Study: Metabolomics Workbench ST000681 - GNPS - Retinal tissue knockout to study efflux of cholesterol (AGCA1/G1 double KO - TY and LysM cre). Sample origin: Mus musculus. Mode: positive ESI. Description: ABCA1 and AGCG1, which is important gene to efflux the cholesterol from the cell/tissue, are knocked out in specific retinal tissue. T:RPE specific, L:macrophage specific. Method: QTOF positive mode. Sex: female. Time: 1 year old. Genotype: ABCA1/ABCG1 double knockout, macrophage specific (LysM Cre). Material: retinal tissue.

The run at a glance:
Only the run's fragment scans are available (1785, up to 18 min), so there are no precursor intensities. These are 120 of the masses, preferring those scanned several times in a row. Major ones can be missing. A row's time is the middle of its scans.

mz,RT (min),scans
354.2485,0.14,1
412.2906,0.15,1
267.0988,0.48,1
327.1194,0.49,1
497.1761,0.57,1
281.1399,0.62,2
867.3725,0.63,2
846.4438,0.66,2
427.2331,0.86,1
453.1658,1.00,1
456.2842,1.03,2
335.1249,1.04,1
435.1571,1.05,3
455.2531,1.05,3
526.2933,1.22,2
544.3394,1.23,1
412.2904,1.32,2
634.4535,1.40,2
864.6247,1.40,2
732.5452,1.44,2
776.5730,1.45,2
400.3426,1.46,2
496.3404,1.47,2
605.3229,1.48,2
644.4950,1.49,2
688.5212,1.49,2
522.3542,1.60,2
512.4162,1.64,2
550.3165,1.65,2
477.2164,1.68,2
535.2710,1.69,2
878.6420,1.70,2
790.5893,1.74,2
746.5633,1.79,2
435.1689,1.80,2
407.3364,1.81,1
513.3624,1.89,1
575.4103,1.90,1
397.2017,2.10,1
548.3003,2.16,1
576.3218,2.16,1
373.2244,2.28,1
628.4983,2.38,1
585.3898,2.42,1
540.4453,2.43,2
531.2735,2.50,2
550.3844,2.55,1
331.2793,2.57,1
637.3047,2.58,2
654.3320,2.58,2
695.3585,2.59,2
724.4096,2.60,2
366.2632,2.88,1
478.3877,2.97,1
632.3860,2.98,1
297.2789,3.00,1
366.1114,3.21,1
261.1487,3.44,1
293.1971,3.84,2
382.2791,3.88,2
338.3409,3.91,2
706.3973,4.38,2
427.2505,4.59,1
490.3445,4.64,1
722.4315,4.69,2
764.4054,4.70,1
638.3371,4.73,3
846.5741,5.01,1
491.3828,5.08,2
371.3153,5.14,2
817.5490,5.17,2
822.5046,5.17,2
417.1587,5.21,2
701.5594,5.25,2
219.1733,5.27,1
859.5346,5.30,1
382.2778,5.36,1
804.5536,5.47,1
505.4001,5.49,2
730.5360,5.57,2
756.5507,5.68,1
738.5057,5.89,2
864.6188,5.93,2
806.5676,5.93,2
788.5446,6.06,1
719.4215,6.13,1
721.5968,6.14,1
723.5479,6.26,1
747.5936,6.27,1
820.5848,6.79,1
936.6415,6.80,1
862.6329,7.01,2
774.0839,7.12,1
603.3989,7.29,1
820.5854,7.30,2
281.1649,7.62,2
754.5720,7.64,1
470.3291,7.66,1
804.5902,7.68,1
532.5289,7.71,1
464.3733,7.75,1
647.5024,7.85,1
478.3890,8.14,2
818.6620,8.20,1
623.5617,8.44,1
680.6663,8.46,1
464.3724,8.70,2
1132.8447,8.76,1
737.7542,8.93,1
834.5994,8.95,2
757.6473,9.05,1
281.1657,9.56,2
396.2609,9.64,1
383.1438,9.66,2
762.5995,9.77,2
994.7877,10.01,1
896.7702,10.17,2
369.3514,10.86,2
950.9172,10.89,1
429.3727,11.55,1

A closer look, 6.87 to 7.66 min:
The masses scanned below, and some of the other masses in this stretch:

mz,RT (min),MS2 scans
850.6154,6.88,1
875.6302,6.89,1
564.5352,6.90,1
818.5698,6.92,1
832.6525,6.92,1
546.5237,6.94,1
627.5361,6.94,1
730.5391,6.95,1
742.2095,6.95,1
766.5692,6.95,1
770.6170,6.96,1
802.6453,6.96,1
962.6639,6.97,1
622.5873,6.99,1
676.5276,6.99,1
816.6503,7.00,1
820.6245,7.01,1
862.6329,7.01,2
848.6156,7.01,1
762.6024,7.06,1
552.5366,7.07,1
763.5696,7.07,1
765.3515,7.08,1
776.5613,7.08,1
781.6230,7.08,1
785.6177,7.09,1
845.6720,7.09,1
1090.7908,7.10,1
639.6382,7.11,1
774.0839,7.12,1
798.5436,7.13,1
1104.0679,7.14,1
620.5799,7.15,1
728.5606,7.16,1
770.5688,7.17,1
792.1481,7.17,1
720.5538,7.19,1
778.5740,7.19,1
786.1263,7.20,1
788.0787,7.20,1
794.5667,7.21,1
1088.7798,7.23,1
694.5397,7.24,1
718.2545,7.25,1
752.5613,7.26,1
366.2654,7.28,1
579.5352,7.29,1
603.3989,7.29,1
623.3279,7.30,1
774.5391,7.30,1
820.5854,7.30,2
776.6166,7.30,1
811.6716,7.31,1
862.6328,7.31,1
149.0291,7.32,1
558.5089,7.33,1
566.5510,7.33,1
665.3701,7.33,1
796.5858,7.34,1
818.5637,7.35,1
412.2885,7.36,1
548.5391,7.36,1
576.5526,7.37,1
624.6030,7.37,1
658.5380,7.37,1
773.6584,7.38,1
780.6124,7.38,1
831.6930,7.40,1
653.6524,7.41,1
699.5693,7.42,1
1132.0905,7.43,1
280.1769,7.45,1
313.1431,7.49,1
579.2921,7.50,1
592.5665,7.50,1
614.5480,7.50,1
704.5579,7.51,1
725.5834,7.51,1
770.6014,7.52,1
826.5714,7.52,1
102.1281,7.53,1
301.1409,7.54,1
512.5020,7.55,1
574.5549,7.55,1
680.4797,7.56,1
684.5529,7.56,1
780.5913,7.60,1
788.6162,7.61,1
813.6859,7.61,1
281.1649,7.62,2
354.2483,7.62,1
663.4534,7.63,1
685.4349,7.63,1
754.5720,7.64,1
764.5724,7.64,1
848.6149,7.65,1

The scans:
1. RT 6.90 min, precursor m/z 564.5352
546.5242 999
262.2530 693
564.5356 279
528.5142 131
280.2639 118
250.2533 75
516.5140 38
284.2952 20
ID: Tentatively the lipid Cer 36:2;O2 (C36H69NO3, [M+H]+).
Fragment ions:
m/z 250.2533 C17H32N+
m/z 262.2530 C18H32N+
m/z 280.2639 C18H34NO+
m/z 528.5142 C36H66NO+ (2 H2O lost)
m/z 546.5242 C36H68NO2+ (H2O lost)
m/z 564.5356 C36H70NO3+ (precursor)

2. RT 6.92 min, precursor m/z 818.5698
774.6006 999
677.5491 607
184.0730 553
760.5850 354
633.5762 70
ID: Ion formula C47H81NO8P+; adduct and structure open.

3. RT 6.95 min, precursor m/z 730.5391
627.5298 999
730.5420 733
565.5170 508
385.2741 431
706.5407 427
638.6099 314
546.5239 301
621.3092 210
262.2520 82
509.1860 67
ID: Best ion formula, uncertain: C40H77NO8P+.
Fragment ions:
m/z 262.2520 C18H32N+
m/z 385.2741 C25H37O3+
m/z 546.5239 C36H68NO2+
m/z 565.5170 C36H69O4+
m/z 730.5420 C40H77NO8P+ (precursor)

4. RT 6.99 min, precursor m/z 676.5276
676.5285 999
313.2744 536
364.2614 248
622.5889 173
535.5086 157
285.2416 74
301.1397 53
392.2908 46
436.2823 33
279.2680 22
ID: Tentatively the lipid PE O-32:1 (C37H74NO7P, [M+H]+).
Fragment ions:
m/z 279.2680 C19H35O+
m/z 285.2416 C17H33O3+
m/z 301.1397 C11H26O7P+
m/z 313.2744 C19H37O3+
m/z 392.2908 C20H43NO4P+
m/z 436.2823 C21H43NO6P+
m/z 535.5086 C35H67O3+
m/z 676.5285 C37H75NO7P+ (precursor)

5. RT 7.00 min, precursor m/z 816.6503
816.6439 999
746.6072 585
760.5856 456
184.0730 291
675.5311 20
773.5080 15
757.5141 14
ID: Likely formula C46H90NO8P ([M+H]+, ion C46H91NO8P+).
Fragment ions:
m/z 184.0730 C5H15NO4P+
m/z 746.6072 C42H85NO7P+ (C4H6O lost)
m/z 760.5856 C42H83NO8P+ (C4H8 lost)
m/z 816.6439 C46H91NO8P+ (precursor)

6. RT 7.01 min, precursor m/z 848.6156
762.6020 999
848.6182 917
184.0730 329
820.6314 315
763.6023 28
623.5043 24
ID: Best ion formula, uncertain: C49H87NO8P+.
Fragment ions:
m/z 184.0730 C5H15NO4P+
m/z 848.6182 C49H87NO8P+ (precursor)

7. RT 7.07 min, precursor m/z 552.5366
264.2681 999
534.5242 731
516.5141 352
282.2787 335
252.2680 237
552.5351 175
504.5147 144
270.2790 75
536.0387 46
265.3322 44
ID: Cer 18:1;O2/17:0, C35H69NO3, [M+H]+; ceramide by its class-specific fragments.
Fragment ions:
m/z 252.2680 C17H34N+
m/z 264.2681 C18H34N+
m/z 270.2790 C17H36NO+
m/z 282.2787 C18H36NO+
m/z 504.5147 C34H66NO+ (CH4O2 lost)
m/z 516.5141 C35H66NO+ (2 H2O lost)
m/z 534.5242 C35H68NO2+ (H2O lost)
m/z 552.5351 C35H70NO3+ (precursor)

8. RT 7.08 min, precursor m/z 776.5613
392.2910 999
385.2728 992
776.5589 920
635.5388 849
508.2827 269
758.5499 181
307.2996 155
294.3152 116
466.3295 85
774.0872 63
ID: Tentatively the lipid PE O-40:7 (C45H78NO7P, [M+H]+).
Fragment ions:
m/z 294.3152 C20H40N+
m/z 307.2996 C21H39O+
m/z 392.2910 C20H43NO4P+
m/z 508.2827 C27H43NO6P+
m/z 635.5388 C43H71O3+
m/z 758.5499 C45H77NO6P+ (H2O lost)
m/z 776.5589 C45H79NO7P+ (precursor)

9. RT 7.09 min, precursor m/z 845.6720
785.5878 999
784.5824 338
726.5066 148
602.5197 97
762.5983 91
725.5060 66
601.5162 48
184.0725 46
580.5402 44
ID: Tentatively the lipid PE 42:2 (C47H90NO8P, [M+NH4]+).
Fragment ions:
m/z 184.0725 C5H15NO4P+
m/z 762.5983 C42H85NO8P+ (C5H9N lost)
m/z 785.5878 C44H84NO8P+•

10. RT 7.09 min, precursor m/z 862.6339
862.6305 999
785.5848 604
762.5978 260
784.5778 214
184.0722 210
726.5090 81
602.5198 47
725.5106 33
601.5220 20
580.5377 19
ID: Probably PC 42:6, C50H88NO8P, as [M+H]+.
Fragment ions:
m/z 184.0722 C5H15NO4P+
m/z 725.5106 C41H74O8P+
m/z 726.5090 C40H73NO8P+
m/z 784.5778 C48H81O6P+•
m/z 785.5848 C48H82O6P+ (C2H7NO2 lost)
m/z 862.6305 C50H89NO8P+ (precursor)

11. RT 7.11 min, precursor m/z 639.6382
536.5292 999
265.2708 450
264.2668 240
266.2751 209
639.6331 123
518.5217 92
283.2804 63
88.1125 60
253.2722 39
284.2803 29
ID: Tentatively the lipid Cer 40:1;O2 (C40H79NO3, [M+NH4]+).
Fragment ions:
m/z 88.1125 C5H14N+
m/z 264.2668 C18H34N+
m/z 639.6331 C40H83N2O3+ (precursor)

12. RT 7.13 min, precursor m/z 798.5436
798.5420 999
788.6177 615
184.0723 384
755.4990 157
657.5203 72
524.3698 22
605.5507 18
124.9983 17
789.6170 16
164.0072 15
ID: Elutes with scan 8, and the two masses fit one molecule, C45H78NO7P, as [M+H]+ there and [M+Na]+ here. The ion is then C45H78NNaO7P+.

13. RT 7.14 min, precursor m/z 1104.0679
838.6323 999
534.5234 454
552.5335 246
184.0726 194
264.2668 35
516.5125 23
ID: Elutes with scan 7, and together they fit one molecule, C35H69NO3, as [M+H]+ there and [2M+H]+ here. So this ion is probably C70H139N2O6+.

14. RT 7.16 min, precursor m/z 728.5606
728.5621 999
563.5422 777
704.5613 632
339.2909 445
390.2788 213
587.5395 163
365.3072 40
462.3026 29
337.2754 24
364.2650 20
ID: Likely formula C41H78NO7P ([M+H]+, ion C41H79NO7P+). A better scan would help confirm this.
Fragment ions:
m/z 587.5395 C39H71O3+
m/z 728.5621 C41H79NO7P+ (precursor)

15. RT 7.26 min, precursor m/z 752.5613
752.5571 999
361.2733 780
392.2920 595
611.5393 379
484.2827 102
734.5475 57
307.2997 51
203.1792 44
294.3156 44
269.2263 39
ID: Lipid PE O-38:5 (C43H78NO7P, [M+H]+); chains and positions are not fixed.
Fragment ions:
m/z 203.1792 C15H23+
m/z 269.2263 C20H29+
m/z 294.3156 C20H40N+
m/z 307.2997 C21H39O+
m/z 361.2733 C23H37O3+
m/z 484.2827 C25H43NO6P+
m/z 611.5393 C41H71O3+
m/z 734.5475 C43H77NO6P+ (H2O lost)
m/z 752.5571 C43H79NO7P+ (precursor)

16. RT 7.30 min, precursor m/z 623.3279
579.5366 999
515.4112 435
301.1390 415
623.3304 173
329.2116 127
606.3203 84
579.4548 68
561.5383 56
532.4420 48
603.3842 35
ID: Best ion formula, uncertain: C33H53O7P2+. Another ion of the same compound would help confirm this. Some main peaks are unassigned, so the spectrum may be mixed.

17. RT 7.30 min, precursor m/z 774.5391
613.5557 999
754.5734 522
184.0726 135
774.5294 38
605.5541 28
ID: Elutes with scan 15, and the two masses fit one molecule, C43H78NO7P, as [M+H]+ there and [M+Na]+ here. Probably PE O-38:5, C43H78NO7P, as [M+Na]+. Another ion of the same compound would help confirm this.

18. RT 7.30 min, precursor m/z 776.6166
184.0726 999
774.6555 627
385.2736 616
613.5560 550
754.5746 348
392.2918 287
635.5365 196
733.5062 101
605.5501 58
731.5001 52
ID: [M+H]+ of PC 35:0, C43H86NO8P (rule-based lipid annotation). Sum composition; the individual chains are not resolved.
Fragment ions:
m/z 184.0726 C5H15NO4P+
m/z 385.2736 C25H37O3+
m/z 605.5501 C39H73O4+
m/z 613.5560 C41H73O3+
m/z 635.5365 C36H76O6P+

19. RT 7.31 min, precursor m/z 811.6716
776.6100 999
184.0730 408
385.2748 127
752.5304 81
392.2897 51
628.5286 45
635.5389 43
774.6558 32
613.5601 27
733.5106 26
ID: Ion formula C47H92N2O6P+; adduct and structure open. A better scan would help confirm this.

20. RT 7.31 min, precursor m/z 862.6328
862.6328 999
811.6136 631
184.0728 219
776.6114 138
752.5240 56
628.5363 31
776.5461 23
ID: Best ion formula, uncertain: C50H89NO8P+.

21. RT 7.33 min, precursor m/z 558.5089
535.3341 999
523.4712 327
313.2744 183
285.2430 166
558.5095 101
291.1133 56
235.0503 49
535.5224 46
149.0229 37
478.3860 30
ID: Ion formula C33H68NO5+; adduct and structure open. Some main peaks are unassigned, so the spectrum may be mixed.

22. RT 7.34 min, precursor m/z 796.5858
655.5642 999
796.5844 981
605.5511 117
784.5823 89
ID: PE 40:4, C45H82NO8P, [M+H]+; phosphatidylethanolamine by its class-specific fragments.
Fragment ions:
m/z 605.5511 C39H73O4+
m/z 655.5642 C43H75O4+
m/z 796.5844 C45H83NO8P+ (precursor)

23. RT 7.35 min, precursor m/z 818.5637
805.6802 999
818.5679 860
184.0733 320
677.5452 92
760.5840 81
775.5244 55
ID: Appears at about the same time as scan 22, and the two masses fit one molecule, C45H82NO8P, as [M+H]+ there and [M+Na]+ here. The ion is then C45H82NNaO8P+.

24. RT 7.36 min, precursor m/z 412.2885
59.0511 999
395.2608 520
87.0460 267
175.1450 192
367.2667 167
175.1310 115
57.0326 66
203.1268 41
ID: Precursor loses NH3 to 395.2608, CH3NO to 367.2667. Fragments with one fitting formula: 57.0326 C3H5O+.

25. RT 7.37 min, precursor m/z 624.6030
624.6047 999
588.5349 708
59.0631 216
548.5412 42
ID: Likely inorganic or metal-containing ion.

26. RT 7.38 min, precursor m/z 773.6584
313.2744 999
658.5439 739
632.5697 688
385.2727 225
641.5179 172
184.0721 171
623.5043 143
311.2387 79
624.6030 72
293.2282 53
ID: Probably SM 39:1;O2, C44H89N2O6P, as [M+H]+. A better scan would help confirm this.
Fragment ions:
m/z 184.0721 C5H15NO4P+

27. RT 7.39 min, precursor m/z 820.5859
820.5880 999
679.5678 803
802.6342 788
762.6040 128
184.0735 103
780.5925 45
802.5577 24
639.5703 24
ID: Comes out with scan 18, and together they fit one molecule, C43H86NO8P, as [M+H]+ there and [M+2Na-H]+ here. Without that clue: Ion formula C47H83NO8P+; adduct and structure open.

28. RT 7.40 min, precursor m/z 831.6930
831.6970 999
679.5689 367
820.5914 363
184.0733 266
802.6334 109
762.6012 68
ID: Best ion formula, uncertain: C47H96N2O7P+. A better scan would help confirm this.

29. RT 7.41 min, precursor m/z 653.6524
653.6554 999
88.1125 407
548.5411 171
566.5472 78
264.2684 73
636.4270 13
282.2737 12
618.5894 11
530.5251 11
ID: Likely inorganic or metal-containing ion. A better scan would help confirm this.

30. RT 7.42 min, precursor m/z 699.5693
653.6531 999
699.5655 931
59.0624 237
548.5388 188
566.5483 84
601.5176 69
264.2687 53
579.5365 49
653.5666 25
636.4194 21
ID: Likely inorganic or metal-containing ion.

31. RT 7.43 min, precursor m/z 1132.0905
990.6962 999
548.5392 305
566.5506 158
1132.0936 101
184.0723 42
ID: Best ion formula, uncertain: C72H143N2O6+. Another ion of the same compound would help confirm this. Some main peaks are unassigned, so the spectrum may be mixed.

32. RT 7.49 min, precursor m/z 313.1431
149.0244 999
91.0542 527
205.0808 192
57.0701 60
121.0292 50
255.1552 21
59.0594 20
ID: Ion formula C19H21O4+; adduct and structure open. A better scan would help confirm this.

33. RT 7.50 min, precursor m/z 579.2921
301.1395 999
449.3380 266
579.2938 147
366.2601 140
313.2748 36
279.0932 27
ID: Best ion formula, uncertain: C32H44NaO8+. A better scan would help confirm this.
Fragment ions:
m/z 301.1395 C16H22NaO4+
m/z 579.2938 C32H44NaO8+ (precursor)

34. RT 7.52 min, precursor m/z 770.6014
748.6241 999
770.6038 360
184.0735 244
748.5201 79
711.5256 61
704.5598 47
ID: Best ion formula, uncertain: C42H86NNaO7P+. Another ion of the same compound would help confirm this. Some main peaks are unassigned, so the spectrum may be mixed.

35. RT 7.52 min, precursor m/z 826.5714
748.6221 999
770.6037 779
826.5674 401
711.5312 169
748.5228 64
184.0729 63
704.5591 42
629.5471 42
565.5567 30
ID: Best ion formula, uncertain: C44H86KNO8P+. Another ion of the same compound would help confirm this.

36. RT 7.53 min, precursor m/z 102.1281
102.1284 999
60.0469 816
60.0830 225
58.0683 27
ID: Best ion formula, uncertain: C6H16N+. Some main peaks are unassigned, so the spectrum may be mixed.

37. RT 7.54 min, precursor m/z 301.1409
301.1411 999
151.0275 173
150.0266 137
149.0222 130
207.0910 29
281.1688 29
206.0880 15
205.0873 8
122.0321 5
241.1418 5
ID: Ion formula C16H22NaO4+; adduct and structure open.

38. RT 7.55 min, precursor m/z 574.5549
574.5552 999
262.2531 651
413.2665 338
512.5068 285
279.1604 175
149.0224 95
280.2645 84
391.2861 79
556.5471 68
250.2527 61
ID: Ion formula C38H72NO2+; adduct and structure open. A better scan would help confirm this.

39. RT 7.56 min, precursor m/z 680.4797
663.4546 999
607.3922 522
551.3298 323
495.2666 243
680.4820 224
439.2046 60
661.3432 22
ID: [M+NH4]+ of C42H63O4P; best candidate, uncertain: Tris(2,4-di-tert-butylphenyl)phosphate, CC(C)(C)c1ccc(OP(=O)(Oc2ccc(C(C)(C)C)cc2C(C)(C)C)Oc2ccc(C(C)(C)C)cc2C(C)(C)C)c(C(C)(C)C)c1.
Fragment ions:
m/z 439.2046 C26H32O4P+
m/z 495.2666 C30H40O4P+
m/z 551.3298 C34H48O4P+
m/z 607.3922 C38H56O4P+ (C4H11N lost)
m/z 663.4546 C42H64O4P+ (NH3 lost)
m/z 680.4820 C42H67NO4P+ (precursor)
Ranked candidates for C42H63O4P [M+NH4]+:
Tris(2,4-di-tert-butylphenyl)phosphate, CC(C)(C)c1ccc(OP(=O)(Oc2ccc(C(C)(C)C)cc2C(C)(C)C)Oc2ccc(C(C)(C)C)cc2C(C)(C)C)c(C(C)(C)C)c1: 62%
tris(3,5-ditert-butylphenyl) phosphate, CC(C)(C)c1cc(OP(=O)(Oc2cc(C(C)(C)C)cc(C(C)(C)C)c2)Oc2cc(C(C)(C)C)cc(C(C)(C)C)c2)cc(C(C)(C)C)c1: 4%
not listed: 34%

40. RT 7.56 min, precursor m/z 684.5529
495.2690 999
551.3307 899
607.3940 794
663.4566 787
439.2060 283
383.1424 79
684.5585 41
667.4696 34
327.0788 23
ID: Best ion formula, uncertain: C43H74NO5+. A better scan would help confirm this. Some main peaks are unassigned, so the spectrum may be mixed.

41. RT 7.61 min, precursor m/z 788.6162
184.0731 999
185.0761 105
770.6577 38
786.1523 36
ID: Fragments are those of a phosphatidylcholine. Mass fits PC 36:1, C44H86NO8P, as [M+H]+.
Fragment ions:
m/z 184.0731 C5H15NO4P+

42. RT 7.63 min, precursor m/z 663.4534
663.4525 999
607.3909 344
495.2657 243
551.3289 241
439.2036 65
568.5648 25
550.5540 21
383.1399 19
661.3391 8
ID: Comes out with scan 39, and the two masses fit one molecule, C42H63O4P, as [M+NH4]+ there and [M+H]+ here. Putatively Tris(2,4-di-tert-butylphenyl)phosphate (C42H63O4P, [M+H]+): CC(C)(C)c1ccc(OP(=O)(Oc2ccc(C(C)(C)C)cc2C(C)(C)C)Oc2ccc(C(C)(C)C)cc2C(C)(C)C)c(C(C)(C)C)c1 A positional isomer or stereoisomer could give the same spectrum.
Fragment ions:
m/z 383.1399 C22H24O4P+
m/z 439.2036 C26H32O4P+
m/z 495.2657 C30H40O4P+
m/z 551.3289 C34H48O4P+
m/z 607.3909 C38H56O4P+ (C4H8 lost)
m/z 663.4525 C42H64O4P+ (precursor)

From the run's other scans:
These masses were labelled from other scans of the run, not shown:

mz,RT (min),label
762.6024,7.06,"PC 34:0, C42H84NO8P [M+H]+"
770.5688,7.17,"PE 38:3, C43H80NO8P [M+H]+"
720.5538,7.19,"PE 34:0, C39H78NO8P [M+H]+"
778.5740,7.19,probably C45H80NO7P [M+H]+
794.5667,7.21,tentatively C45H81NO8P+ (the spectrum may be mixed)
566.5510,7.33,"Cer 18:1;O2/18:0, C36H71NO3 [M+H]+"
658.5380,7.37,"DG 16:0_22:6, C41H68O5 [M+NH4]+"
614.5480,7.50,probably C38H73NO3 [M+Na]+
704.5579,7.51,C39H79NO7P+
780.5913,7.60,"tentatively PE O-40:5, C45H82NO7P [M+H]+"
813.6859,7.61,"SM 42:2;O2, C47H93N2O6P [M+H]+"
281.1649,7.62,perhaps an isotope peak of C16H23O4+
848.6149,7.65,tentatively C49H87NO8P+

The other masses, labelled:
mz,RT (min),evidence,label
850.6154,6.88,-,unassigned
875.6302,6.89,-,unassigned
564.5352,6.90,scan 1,"tentatively Cer 36:2;O2, C36H69NO3 [M+H]+"
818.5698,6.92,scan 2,probably C47H81NO8P+
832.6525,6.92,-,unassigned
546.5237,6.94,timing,probably [M+H-H2O]+ of the molecule that gives 564.5352 (tentatively Cer 36:2;O2)
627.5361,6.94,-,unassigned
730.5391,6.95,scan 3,tentatively C40H77NO8P+
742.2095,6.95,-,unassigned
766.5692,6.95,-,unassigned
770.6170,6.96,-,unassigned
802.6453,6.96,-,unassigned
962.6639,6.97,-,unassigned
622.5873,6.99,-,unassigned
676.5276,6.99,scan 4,"tentatively PE O-32:1, C37H74NO7P [M+H]+"
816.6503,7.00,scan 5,probably C46H90NO8P [M+H]+
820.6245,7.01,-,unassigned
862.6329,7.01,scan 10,"likely PC 42:6, C50H88NO8P [M+H]+"
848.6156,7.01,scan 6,tentatively C49H87NO8P+
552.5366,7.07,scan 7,"Cer 18:1;O2/17:0, C35H69NO3 [M+H]+"
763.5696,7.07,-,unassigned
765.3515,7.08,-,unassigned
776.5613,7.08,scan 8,"tentatively PE O-40:7, C45H78NO7P [M+H]+"
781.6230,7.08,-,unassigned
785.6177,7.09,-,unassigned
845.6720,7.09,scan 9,"tentatively PE 42:2, C47H90NO8P [M+NH4]+"
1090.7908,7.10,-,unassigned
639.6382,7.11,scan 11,"tentatively Cer 40:1;O2, C40H79NO3 [M+NH4]+"
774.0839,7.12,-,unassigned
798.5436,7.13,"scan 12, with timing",probably [M+Na]+ of the molecule that gives 776.5613 (tentatively PE O-40:7)
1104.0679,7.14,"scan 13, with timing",probably [2M+H]+ of the molecule that gives 552.5366 (Cer 18:1;O2/17:0)
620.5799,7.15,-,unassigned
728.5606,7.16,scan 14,probably C41H78NO7P [M+H]+
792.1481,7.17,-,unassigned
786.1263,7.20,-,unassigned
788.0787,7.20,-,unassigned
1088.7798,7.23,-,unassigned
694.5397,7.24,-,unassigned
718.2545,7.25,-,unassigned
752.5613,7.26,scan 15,"PE O-38:5, C43H78NO7P [M+H]+"
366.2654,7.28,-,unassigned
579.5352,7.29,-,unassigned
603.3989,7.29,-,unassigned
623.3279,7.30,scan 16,tentatively C33H53O7P2+ (the spectrum may be mixed)
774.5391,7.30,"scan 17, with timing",probably [M+Na]+ of the molecule that gives 752.5613 (PE O-38:5)
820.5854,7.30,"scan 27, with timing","probably C47H83NO8P+, though it may just be [M+2Na-H]+ of the molecule that gives 776.6166 (PC 35:0)"
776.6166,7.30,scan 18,"PC 35:0, C43H86NO8P [M+H]+"
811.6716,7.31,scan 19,probably C47H92N2O6P+
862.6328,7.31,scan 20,tentatively C50H89NO8P+
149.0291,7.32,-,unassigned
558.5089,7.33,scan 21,probably C33H68NO5+ (the spectrum may be mixed)
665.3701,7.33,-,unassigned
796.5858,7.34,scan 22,"PE 40:4, C45H82NO8P [M+H]+"
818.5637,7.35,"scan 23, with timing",probably [M+Na]+ of the molecule that gives 796.5858 (PE 40:4)
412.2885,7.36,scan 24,unassigned
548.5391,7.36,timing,probably [M+H-H2O]+ of the molecule that gives 566.5510 (Cer 18:1;O2/18:0)
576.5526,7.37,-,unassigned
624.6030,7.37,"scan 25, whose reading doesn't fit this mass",unassigned
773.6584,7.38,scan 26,"likely SM 39:1;O2, C44H89N2O6P [M+H]+"
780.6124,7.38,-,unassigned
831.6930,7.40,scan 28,tentatively C47H96N2O7P+
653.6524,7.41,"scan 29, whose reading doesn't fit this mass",unassigned
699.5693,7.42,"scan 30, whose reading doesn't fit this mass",unassigned
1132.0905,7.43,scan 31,tentatively C72H143N2O6+ (the spectrum may be mixed)
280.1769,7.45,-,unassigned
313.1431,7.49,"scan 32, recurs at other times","probably C19H21O4+ (perhaps background, or a peak's tail)"
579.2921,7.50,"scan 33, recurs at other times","tentatively C32H44NaO8+ (perhaps background, or a peak's tail)"
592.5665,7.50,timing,probably [M+H]+ of the molecule that gives 614.5480 (C38H73NO3)
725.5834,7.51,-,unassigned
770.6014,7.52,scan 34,tentatively C42H86NNaO7P+ (the spectrum may be mixed)
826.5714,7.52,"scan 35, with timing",probably [M+K]+ of the molecule that gives 788.6162 (PC 36:1)
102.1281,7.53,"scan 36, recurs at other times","tentatively C6H16N+ (the spectrum may be mixed) (perhaps background, or a peak's tail)"
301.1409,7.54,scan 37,probably C16H22NaO4+
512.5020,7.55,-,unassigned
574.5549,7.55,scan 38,probably C38H72NO2+
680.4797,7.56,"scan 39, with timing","probably [M+NH4]+ of the molecule that gives 663.4534 (putatively Tris(2,4-di-tert-butylphenyl)phosphate), usually a lab contaminant"
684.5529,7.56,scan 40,tentatively C43H74NO5+ (the spectrum may be mixed)
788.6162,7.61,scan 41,"PC 36:1, C44H86NO8P [M+H]+"
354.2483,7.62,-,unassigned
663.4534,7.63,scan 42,"putatively Tris(2,4-di-tert-butylphenyl)phosphate, C42H63O4P [M+H]+, usually a lab contaminant"
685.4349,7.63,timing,"probably [M+Na]+ of the molecule that gives 663.4534 (putatively Tris(2,4-di-tert-butylphenyl)phosphate), usually a lab contaminant"
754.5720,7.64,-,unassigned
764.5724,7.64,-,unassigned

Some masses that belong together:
- At 6.90 min, 2 masses probably come from one molecule, tentatively Cer 36:2;O2 (C36H69NO3): 564.5352 [M+H]+ and 546.5237 [M+H-H2O]+.
- At 7.07 min, 2 masses probably come from one molecule, Cer 18:1;O2/17:0 (C35H69NO3): 552.5366 [M+H]+ and 1104.0679 [2M+H]+.
- At 7.08 min, 2 masses probably come from one molecule, tentatively PE O-40:7 (C45H78NO7P): 776.5613 [M+H]+ and 798.5436 [M+Na]+.
- At 7.26 min, 2 masses probably come from one molecule, PE O-38:5 (C43H78NO7P): 752.5613 [M+H]+ and 774.5391 [M+Na]+.
- At 7.33 min, 2 masses probably come from one molecule, Cer 18:1;O2/18:0 (C36H71NO3): 566.5510 [M+H]+ and 548.5391 [M+H-H2O]+.
- At 7.34 min, 2 masses probably come from one molecule, PE 40:4 (C45H82NO8P): 796.5858 [M+H]+ and 818.5637 [M+Na]+.
- At 7.50 min, 2 masses probably come from one molecule, C38H73NO3: 614.5480 [M+Na]+ and 592.5665 [M+H]+.
- At 7.61 min, 2 masses probably come from one molecule, PC 36:1 (C44H86NO8P): 788.6162 [M+H]+ and 826.5714 [M+K]+.
- At 7.63 min, 3 masses probably come from one molecule, putatively Tris(2,4-di-tert-butylphenyl)phosphate (C42H63O4P), usually a lab contaminant: 663.4534 [M+H]+, 685.4349 [M+Na]+ and 680.4797 [M+NH4]+.